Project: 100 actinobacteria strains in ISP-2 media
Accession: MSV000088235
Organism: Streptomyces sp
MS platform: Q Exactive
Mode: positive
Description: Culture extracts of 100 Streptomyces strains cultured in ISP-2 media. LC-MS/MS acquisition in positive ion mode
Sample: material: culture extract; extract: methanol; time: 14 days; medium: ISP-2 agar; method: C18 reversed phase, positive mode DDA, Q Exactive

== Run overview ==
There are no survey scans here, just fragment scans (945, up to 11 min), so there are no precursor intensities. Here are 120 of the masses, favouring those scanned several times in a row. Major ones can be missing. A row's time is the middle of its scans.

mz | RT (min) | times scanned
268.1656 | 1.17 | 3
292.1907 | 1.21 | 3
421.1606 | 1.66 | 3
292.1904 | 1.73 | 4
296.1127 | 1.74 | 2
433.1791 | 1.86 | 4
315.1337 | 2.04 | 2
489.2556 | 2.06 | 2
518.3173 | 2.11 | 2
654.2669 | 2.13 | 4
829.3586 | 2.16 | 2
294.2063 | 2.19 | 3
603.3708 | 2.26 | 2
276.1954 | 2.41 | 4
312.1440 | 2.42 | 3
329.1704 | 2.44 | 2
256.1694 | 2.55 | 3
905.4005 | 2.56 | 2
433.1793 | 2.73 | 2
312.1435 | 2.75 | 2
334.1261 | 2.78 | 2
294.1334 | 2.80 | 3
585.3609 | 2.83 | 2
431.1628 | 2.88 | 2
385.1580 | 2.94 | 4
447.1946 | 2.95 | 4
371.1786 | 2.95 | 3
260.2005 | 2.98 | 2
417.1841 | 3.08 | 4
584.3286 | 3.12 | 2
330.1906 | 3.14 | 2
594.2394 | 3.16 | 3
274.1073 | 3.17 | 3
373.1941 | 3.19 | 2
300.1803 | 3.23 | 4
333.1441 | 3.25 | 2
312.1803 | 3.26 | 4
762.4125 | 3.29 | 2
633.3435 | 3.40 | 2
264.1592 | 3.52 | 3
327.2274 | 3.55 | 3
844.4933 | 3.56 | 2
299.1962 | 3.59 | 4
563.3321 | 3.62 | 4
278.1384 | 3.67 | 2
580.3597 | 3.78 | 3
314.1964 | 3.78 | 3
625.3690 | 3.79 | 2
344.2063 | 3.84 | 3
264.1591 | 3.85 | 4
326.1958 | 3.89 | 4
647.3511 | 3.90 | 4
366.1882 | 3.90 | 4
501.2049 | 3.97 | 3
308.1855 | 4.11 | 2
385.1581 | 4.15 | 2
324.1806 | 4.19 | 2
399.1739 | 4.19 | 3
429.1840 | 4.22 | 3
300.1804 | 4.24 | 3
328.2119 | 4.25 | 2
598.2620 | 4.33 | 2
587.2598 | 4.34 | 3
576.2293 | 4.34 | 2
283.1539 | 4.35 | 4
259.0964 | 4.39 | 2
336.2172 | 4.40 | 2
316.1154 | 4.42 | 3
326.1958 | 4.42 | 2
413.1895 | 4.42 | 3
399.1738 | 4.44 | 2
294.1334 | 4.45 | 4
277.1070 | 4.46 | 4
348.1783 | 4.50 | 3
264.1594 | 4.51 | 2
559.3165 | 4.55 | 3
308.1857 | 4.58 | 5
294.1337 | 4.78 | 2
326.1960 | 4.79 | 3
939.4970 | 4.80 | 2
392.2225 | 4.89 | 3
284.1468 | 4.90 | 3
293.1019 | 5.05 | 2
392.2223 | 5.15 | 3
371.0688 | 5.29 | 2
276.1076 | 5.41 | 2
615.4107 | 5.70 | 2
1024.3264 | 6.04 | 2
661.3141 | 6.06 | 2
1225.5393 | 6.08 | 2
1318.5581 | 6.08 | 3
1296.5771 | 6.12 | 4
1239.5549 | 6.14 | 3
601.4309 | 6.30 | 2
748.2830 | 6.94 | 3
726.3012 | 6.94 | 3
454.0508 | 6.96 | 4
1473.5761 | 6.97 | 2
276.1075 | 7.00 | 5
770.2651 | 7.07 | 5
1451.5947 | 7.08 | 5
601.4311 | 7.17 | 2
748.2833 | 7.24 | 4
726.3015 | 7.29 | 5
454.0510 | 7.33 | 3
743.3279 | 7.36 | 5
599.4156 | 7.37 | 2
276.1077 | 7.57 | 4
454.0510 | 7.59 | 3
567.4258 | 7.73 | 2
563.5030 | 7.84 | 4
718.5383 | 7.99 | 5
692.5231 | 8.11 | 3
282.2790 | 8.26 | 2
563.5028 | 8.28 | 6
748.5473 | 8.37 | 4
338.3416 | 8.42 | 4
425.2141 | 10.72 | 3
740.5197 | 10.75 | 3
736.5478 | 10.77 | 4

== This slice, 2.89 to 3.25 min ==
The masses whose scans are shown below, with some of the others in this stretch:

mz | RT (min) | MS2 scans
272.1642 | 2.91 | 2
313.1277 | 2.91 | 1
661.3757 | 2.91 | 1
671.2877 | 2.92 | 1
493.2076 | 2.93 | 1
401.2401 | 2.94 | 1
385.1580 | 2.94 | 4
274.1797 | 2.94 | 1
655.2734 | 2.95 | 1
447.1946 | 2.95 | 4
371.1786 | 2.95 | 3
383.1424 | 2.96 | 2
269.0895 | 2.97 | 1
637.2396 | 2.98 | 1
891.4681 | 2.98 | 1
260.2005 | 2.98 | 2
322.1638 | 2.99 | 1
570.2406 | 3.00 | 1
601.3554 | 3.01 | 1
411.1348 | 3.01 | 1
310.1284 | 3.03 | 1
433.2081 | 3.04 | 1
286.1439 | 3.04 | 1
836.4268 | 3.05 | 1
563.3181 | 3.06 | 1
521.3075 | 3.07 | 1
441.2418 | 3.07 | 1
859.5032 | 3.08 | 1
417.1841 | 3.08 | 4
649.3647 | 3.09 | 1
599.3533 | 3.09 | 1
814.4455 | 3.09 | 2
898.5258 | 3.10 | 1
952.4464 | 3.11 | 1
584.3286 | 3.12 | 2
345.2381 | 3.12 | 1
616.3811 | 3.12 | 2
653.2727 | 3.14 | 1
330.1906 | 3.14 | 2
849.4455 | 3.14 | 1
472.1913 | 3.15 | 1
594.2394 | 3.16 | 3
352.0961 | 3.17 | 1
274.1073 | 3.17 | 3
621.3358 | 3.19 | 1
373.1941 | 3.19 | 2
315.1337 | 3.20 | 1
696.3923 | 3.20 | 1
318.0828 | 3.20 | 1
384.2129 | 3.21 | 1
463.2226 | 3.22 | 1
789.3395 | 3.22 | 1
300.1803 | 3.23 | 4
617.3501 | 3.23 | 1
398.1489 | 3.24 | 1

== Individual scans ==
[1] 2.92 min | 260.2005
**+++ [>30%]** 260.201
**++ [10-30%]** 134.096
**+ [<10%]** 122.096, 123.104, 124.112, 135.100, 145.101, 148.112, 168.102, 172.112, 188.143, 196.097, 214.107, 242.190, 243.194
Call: Fragment formulas: 242.190 C17H24N+, 172.112 C12H14N+, 145.101 C11H13+, 134.096 C9H12N+, 124.112 C8H14N+, 122.096 C8H12N+. Composition C17H26NO+; not identified further. Confidence 1.00.

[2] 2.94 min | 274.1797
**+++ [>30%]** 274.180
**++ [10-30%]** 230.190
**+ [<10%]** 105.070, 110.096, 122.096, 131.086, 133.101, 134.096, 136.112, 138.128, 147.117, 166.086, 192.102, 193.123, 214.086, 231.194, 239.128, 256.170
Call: Peaks explained: 256.170 C17H22NO+, 230.190 C16H24N+, 133.101 C10H13+, 105.070 C8H9+. Composition C17H24NO2+; not identified further. Confidence 0.98.
Candidates for C17H23NO2 [M+H]+, with the chance of each: CCC1C2CCCCn3ccc(c32)C2C(C)C(=O)OC12: 17%; CCCCC1=CC2CC3(OC(=O)C=C13)C1CCCCN21: 5%; none of these: 78%

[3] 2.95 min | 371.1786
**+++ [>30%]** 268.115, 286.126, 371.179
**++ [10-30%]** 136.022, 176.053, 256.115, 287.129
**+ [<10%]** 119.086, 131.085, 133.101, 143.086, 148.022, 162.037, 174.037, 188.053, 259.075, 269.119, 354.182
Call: Assigned product ions: 286.126 C17H20NOS+, 268.115 C17H18NS+, 256.115 C16H18NS+, 176.053 C10H10NS+, 136.022 C7H6NS+, 131.085 C10H11+. Ion C21H27N2O2S+, likely [M+H]+ of C21H26N2O2S; structure open. Confidence 0.77.

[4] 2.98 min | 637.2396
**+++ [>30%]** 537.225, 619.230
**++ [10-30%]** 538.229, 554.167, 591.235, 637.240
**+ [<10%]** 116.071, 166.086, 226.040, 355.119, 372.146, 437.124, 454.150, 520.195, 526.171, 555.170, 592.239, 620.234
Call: Mass differences fit H2O to 619.230, CH2O2 to 591.235. Candidate ion formulas, none certain: C33H37N2O11+ 0.56. Top candidate: [M+H]+ of C33H36N2O11. If C33H37N2O11+: fragments: 619.230 C33H35N2O10+, 554.167 C28H28NO11+, 537.225 C29H33N2O8+.

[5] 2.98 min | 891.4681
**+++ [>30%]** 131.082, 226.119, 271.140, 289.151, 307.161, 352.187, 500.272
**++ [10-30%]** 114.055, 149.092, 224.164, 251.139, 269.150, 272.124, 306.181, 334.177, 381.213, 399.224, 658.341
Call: By mass alone: 149.092 C5H13N2O3+, 131.082 C5H11N2O2+, 114.055 C5H8NO2+.

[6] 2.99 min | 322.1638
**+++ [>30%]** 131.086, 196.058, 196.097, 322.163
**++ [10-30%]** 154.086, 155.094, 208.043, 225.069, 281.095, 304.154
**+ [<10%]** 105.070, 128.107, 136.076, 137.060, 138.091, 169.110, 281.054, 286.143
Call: Mass differences fit H2O to 304.154. By mass alone: 136.076 C8H10NO+, 131.086 C10H11+, 128.107 C7H14NO+, 105.070 C8H9+.

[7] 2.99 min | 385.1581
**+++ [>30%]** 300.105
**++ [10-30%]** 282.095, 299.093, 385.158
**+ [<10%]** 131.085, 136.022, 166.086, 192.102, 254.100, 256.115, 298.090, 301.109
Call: Candidate ion formulas, none certain: C21H25N2O3S+ 0.54. Top candidate: [M+H]+ of C21H24N2O3S. If C21H25N2O3S+: fragment formulas: 300.105 C17H18NO2S+, 298.090 C17H16NO2S+, 282.095 C17H16NOS+, 256.115 C16H18NS+.

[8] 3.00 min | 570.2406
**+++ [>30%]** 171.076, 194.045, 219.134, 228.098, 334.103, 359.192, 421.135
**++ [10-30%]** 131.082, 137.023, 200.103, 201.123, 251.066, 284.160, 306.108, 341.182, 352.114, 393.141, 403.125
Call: By mass alone: 171.076 C7H11N2O3+, 131.082 C5H11N2O2+.

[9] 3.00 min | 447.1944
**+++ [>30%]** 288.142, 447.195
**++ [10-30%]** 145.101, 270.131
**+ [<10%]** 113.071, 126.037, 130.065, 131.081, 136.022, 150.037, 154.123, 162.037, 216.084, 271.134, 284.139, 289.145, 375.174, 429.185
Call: By mass alone: 145.101 C11H13+. Candidate ion formulas, none certain: C23H31N2O5S+ 0.63. Top candidate: [M+H]+ of C23H30N2O5S.

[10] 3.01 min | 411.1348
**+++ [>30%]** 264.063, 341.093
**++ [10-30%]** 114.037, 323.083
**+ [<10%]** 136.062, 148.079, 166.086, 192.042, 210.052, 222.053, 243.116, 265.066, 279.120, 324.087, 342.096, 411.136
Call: Candidate ion formulas, none certain: C20H24N2NaO4S+ 0.17.

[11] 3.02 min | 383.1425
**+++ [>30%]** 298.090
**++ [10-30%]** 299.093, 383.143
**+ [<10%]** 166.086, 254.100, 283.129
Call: Ion formula probably C21H23N2O3S+. Confidence 0.60.

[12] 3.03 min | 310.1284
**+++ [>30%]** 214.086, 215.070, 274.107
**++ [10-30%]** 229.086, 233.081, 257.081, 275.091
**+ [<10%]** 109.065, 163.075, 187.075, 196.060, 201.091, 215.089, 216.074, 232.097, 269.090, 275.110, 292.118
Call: Assigned ions: 274.107 C15H16NO4+, 215.070 C13H11O3+, 214.086 C13H12NO2+. Ion C15H20NO6+, likely [M+H]+ of C15H19NO6; structure open. Confidence 0.73.

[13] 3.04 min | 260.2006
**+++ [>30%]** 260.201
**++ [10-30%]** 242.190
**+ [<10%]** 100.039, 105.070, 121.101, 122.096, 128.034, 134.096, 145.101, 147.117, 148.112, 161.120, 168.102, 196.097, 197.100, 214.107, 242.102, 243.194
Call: Composition C17H26NO+; not identified further. Confidence 1.00.

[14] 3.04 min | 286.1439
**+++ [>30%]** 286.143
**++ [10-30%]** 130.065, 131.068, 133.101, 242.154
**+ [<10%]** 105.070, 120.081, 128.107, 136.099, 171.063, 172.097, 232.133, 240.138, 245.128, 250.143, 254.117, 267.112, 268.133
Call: Mass differences fit H2O to 268.133, CH4O to 254.117, CO2 to 242.154, CH2O2 to 240.138. Assigned ions: 268.133 C17H18NO2+, 242.154 C16H20NO+, 240.138 C16H18NO+, 172.097 C8H14NO3+, 133.101 C10H13+, 130.065 C9H8N+. Ion C17H20NO3+, likely [M+H]+ of C17H19NO3; structure open. Confidence 0.84.

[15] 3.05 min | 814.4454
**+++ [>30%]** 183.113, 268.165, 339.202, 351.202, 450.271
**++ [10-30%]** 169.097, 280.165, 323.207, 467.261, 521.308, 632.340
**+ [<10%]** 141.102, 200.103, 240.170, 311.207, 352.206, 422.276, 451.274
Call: Fragments: 268.165 C13H22N3O3+, 183.113 C9H15N2O2+, 169.097 C8H13N2O2+. Ion C39H60N9O10+, likely [M+H]+ of C39H59N9O10; structure open. Confidence 0.98. Likely class: Carboxylic acids and derivatives.

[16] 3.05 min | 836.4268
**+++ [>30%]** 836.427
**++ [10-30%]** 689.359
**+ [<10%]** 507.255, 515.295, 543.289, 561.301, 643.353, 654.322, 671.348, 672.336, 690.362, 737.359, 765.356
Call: Comes out with scan 15, and the two masses fit one molecule, C39H59N9O10, as [M+H]+ there and [M+Na]+ here. That would make the ion C39H59N9NaO10+.

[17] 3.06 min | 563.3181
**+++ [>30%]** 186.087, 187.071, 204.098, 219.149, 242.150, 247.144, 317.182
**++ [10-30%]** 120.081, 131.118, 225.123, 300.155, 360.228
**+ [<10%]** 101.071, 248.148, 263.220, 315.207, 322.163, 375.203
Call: Assigned product ions: 247.144 C14H19N2O2+, 242.150 C11H20N3O3+. Ion C27H43N6O7+, likely [M+H]+ of C27H42N6O7; structure open. Confidence 0.80.
Candidates for C27H42N6O7 [M+H]+, with the chance of each: CC(C)CC(NC(=O)C(CCC(N)=O)NC(=O)C(NC(=O)C(N)Cc1ccccc1)C(C)C)C(=O)NCC(=O)O (in silico): 10%; CC(C)CC(NC(=O)C(NC(=O)C(N)Cc1ccccc1)C(C)C)C(=O)NC(C)C(=O)NC(CC(N)=O)C(=O)O (in silico): 3%; CC(C)CC(N)C(=O)NC(C)C(=O)NC(CC(N)=O)C(=O)NC(Cc1ccccc1)C(=O)NC(C(=O)O)C(C)C: 3%; none of these: 84%

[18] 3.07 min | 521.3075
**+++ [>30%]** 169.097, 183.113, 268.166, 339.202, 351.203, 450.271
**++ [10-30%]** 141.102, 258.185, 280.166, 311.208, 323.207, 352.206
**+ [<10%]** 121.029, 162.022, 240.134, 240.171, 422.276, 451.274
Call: Assigned product ions: 450.271 C22H36N5O5+, 351.203 C17H27N4O4+, 339.202 C16H27N4O4+, 268.166 C13H22N3O3+, 183.113 C9H15N2O2+, 169.097 C8H13N2O2+. Ion formula probably C25H41N6O6+. Confidence 0.82. Likely class: Carboxylic acids and derivatives.

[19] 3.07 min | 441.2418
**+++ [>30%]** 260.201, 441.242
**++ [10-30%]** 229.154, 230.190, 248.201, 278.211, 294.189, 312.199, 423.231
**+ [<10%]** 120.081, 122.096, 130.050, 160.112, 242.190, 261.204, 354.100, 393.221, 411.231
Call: Mass differences fit H2O to 423.231, C5H7NO3 to 312.199. Assigned product ions: 423.231 C22H35N2O4S+, 312.199 C17H30NO2S+, 294.189 C17H28NOS+, 278.211 C17H28NO2+, 260.201 C17H26NO+, 230.190 C16H24N+. Ion C22H37N2O5S+, likely [M+H]+ of C22H36N2O5S; structure open. Confidence 0.84.

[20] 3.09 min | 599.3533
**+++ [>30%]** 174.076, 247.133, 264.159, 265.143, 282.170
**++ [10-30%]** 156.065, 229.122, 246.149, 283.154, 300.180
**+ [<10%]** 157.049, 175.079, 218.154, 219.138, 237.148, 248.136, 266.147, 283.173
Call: Assigned ions: 282.170 C15H24NO4+, 265.143 C15H21O4+, 264.159 C15H22NO3+, 174.076 C7H12NO4+. Ion formula probably C30H51N2O10+. Confidence 0.78.

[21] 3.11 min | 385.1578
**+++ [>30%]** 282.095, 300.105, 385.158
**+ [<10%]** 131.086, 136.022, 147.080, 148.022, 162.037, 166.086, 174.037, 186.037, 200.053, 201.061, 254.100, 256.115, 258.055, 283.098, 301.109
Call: Candidate ion formulas, none certain: C21H25N2O3S+ 0.52. Top candidate: [M+H]+ of C21H24N2O3S. If C21H25N2O3S+: fragments: 300.105 C17H18NO2S+, 282.095 C17H16NOS+, 256.115 C16H18NS+, 174.037 C10H8NS+, 166.086 C9H12NO2+, 136.022 C7H6NS+.

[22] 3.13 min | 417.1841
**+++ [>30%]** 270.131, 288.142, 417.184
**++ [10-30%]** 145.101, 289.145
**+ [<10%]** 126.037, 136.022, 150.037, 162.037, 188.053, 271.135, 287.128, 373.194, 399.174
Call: Mass differences fit C5H7NO3 to 288.142. Candidate ion formulas, none certain: C22H29N2O4S+ 0.80. Top candidate: [M+H]+ of C22H28N2O4S. If C22H29N2O4S+: fragments: 288.142 C17H22NOS+, 270.131 C17H20NS+, 145.101 C11H13+.

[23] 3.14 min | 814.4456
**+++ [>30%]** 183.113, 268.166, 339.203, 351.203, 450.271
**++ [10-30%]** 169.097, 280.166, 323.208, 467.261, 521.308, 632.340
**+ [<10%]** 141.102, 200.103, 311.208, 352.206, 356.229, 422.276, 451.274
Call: Assigned product ions: 268.166 C13H22N3O3+, 183.113 C9H15N2O2+, 169.097 C8H13N2O2+. Ion C39H60N9O10+, likely [M+H]+ of C39H59N9O10; structure open. Confidence 0.98. Likely class: Carboxylic acids and derivatives.

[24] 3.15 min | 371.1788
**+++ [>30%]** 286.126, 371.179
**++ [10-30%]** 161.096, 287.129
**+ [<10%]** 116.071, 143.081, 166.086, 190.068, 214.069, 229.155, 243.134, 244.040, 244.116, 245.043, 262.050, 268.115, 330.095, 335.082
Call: Ion C21H27N2O2S+, likely [M+H]+ of C21H26N2O2S; structure open. A better scan would help confirm this. Confidence 0.72.

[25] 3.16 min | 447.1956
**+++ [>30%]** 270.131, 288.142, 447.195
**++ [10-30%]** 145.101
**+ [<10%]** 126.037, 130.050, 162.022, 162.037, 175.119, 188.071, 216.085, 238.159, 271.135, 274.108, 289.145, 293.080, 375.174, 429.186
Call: Candidate ion formulas, none certain: C23H31N2O5S+ 0.59. Top candidate: [M+H]+ of C23H30N2O5S. If C23H31N2O5S+: peaks explained: 288.142 C17H22NOS+, 270.131 C17H20NS+.

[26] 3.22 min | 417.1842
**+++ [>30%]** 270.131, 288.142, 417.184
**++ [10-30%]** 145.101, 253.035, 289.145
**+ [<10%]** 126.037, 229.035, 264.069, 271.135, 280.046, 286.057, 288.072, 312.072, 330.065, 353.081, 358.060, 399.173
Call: Mass differences fit C5H7NO3 to 288.142. Candidate ion formulas, none certain: C22H29N2O4S+ 0.51. Top candidate: [M+H]+ of C22H28N2O4S. If C22H29N2O4S+: fragment formulas: 288.142 C17H22NOS+, 270.131 C17H20NS+.

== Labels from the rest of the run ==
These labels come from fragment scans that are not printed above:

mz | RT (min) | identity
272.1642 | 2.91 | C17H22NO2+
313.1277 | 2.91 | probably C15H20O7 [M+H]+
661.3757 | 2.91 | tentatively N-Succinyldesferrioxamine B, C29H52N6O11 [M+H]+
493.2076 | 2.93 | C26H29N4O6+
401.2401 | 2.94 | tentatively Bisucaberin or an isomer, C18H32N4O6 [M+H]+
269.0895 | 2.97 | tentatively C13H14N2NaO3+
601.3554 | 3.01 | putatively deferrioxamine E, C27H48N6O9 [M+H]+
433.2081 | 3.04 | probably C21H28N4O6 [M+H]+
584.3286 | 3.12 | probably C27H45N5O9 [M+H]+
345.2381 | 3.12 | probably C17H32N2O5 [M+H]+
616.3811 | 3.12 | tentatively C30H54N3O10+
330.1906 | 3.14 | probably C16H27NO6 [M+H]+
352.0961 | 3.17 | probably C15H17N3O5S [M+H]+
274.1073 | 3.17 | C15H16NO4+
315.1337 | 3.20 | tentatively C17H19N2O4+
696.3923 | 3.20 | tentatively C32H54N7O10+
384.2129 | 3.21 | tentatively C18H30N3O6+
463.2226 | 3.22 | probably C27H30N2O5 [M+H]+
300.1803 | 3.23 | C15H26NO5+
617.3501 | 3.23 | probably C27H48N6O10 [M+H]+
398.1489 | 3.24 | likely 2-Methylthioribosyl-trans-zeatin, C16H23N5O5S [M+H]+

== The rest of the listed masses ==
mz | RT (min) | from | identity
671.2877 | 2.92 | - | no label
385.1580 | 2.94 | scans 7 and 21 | no label
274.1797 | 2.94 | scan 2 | C17H24NO2+
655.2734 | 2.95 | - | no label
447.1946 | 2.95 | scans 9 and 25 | no label
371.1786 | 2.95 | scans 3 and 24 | probably C21H26N2O2S [M+H]+
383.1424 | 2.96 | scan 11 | tentatively C21H23N2O3S+
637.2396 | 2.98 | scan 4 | no label
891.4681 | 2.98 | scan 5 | no label
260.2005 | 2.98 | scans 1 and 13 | C17H26NO+
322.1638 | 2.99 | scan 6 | no label
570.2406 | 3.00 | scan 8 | no label
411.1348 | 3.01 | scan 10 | no label
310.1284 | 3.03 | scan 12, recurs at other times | probably C15H19NO6 [M+H]+ (perhaps background, or a peak's tail)
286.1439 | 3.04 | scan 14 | probably C17H19NO3 [M+H]+
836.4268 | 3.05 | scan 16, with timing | probably [M+Na]+ of the molecule that gives 814.4455 (C39H59N9O10)
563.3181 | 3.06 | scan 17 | probably C27H42N6O7 [M+H]+
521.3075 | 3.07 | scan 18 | tentatively C25H41N6O6+
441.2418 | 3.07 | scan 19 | probably C22H36N2O5S [M+H]+
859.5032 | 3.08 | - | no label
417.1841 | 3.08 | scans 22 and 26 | no label
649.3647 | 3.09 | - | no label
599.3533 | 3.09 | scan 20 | tentatively C30H51N2O10+
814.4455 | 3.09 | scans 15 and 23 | probably C39H59N9O10 [M+H]+
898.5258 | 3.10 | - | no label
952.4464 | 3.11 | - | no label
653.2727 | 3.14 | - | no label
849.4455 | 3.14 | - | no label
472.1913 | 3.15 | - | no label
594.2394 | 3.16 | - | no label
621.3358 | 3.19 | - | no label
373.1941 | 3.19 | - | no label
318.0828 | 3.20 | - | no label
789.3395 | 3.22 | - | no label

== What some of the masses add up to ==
- At 3.09 min, 2 masses probably come from one molecule, C39H59N9O10: 814.4455 [M+H]+ and 836.4268 [M+Na]+.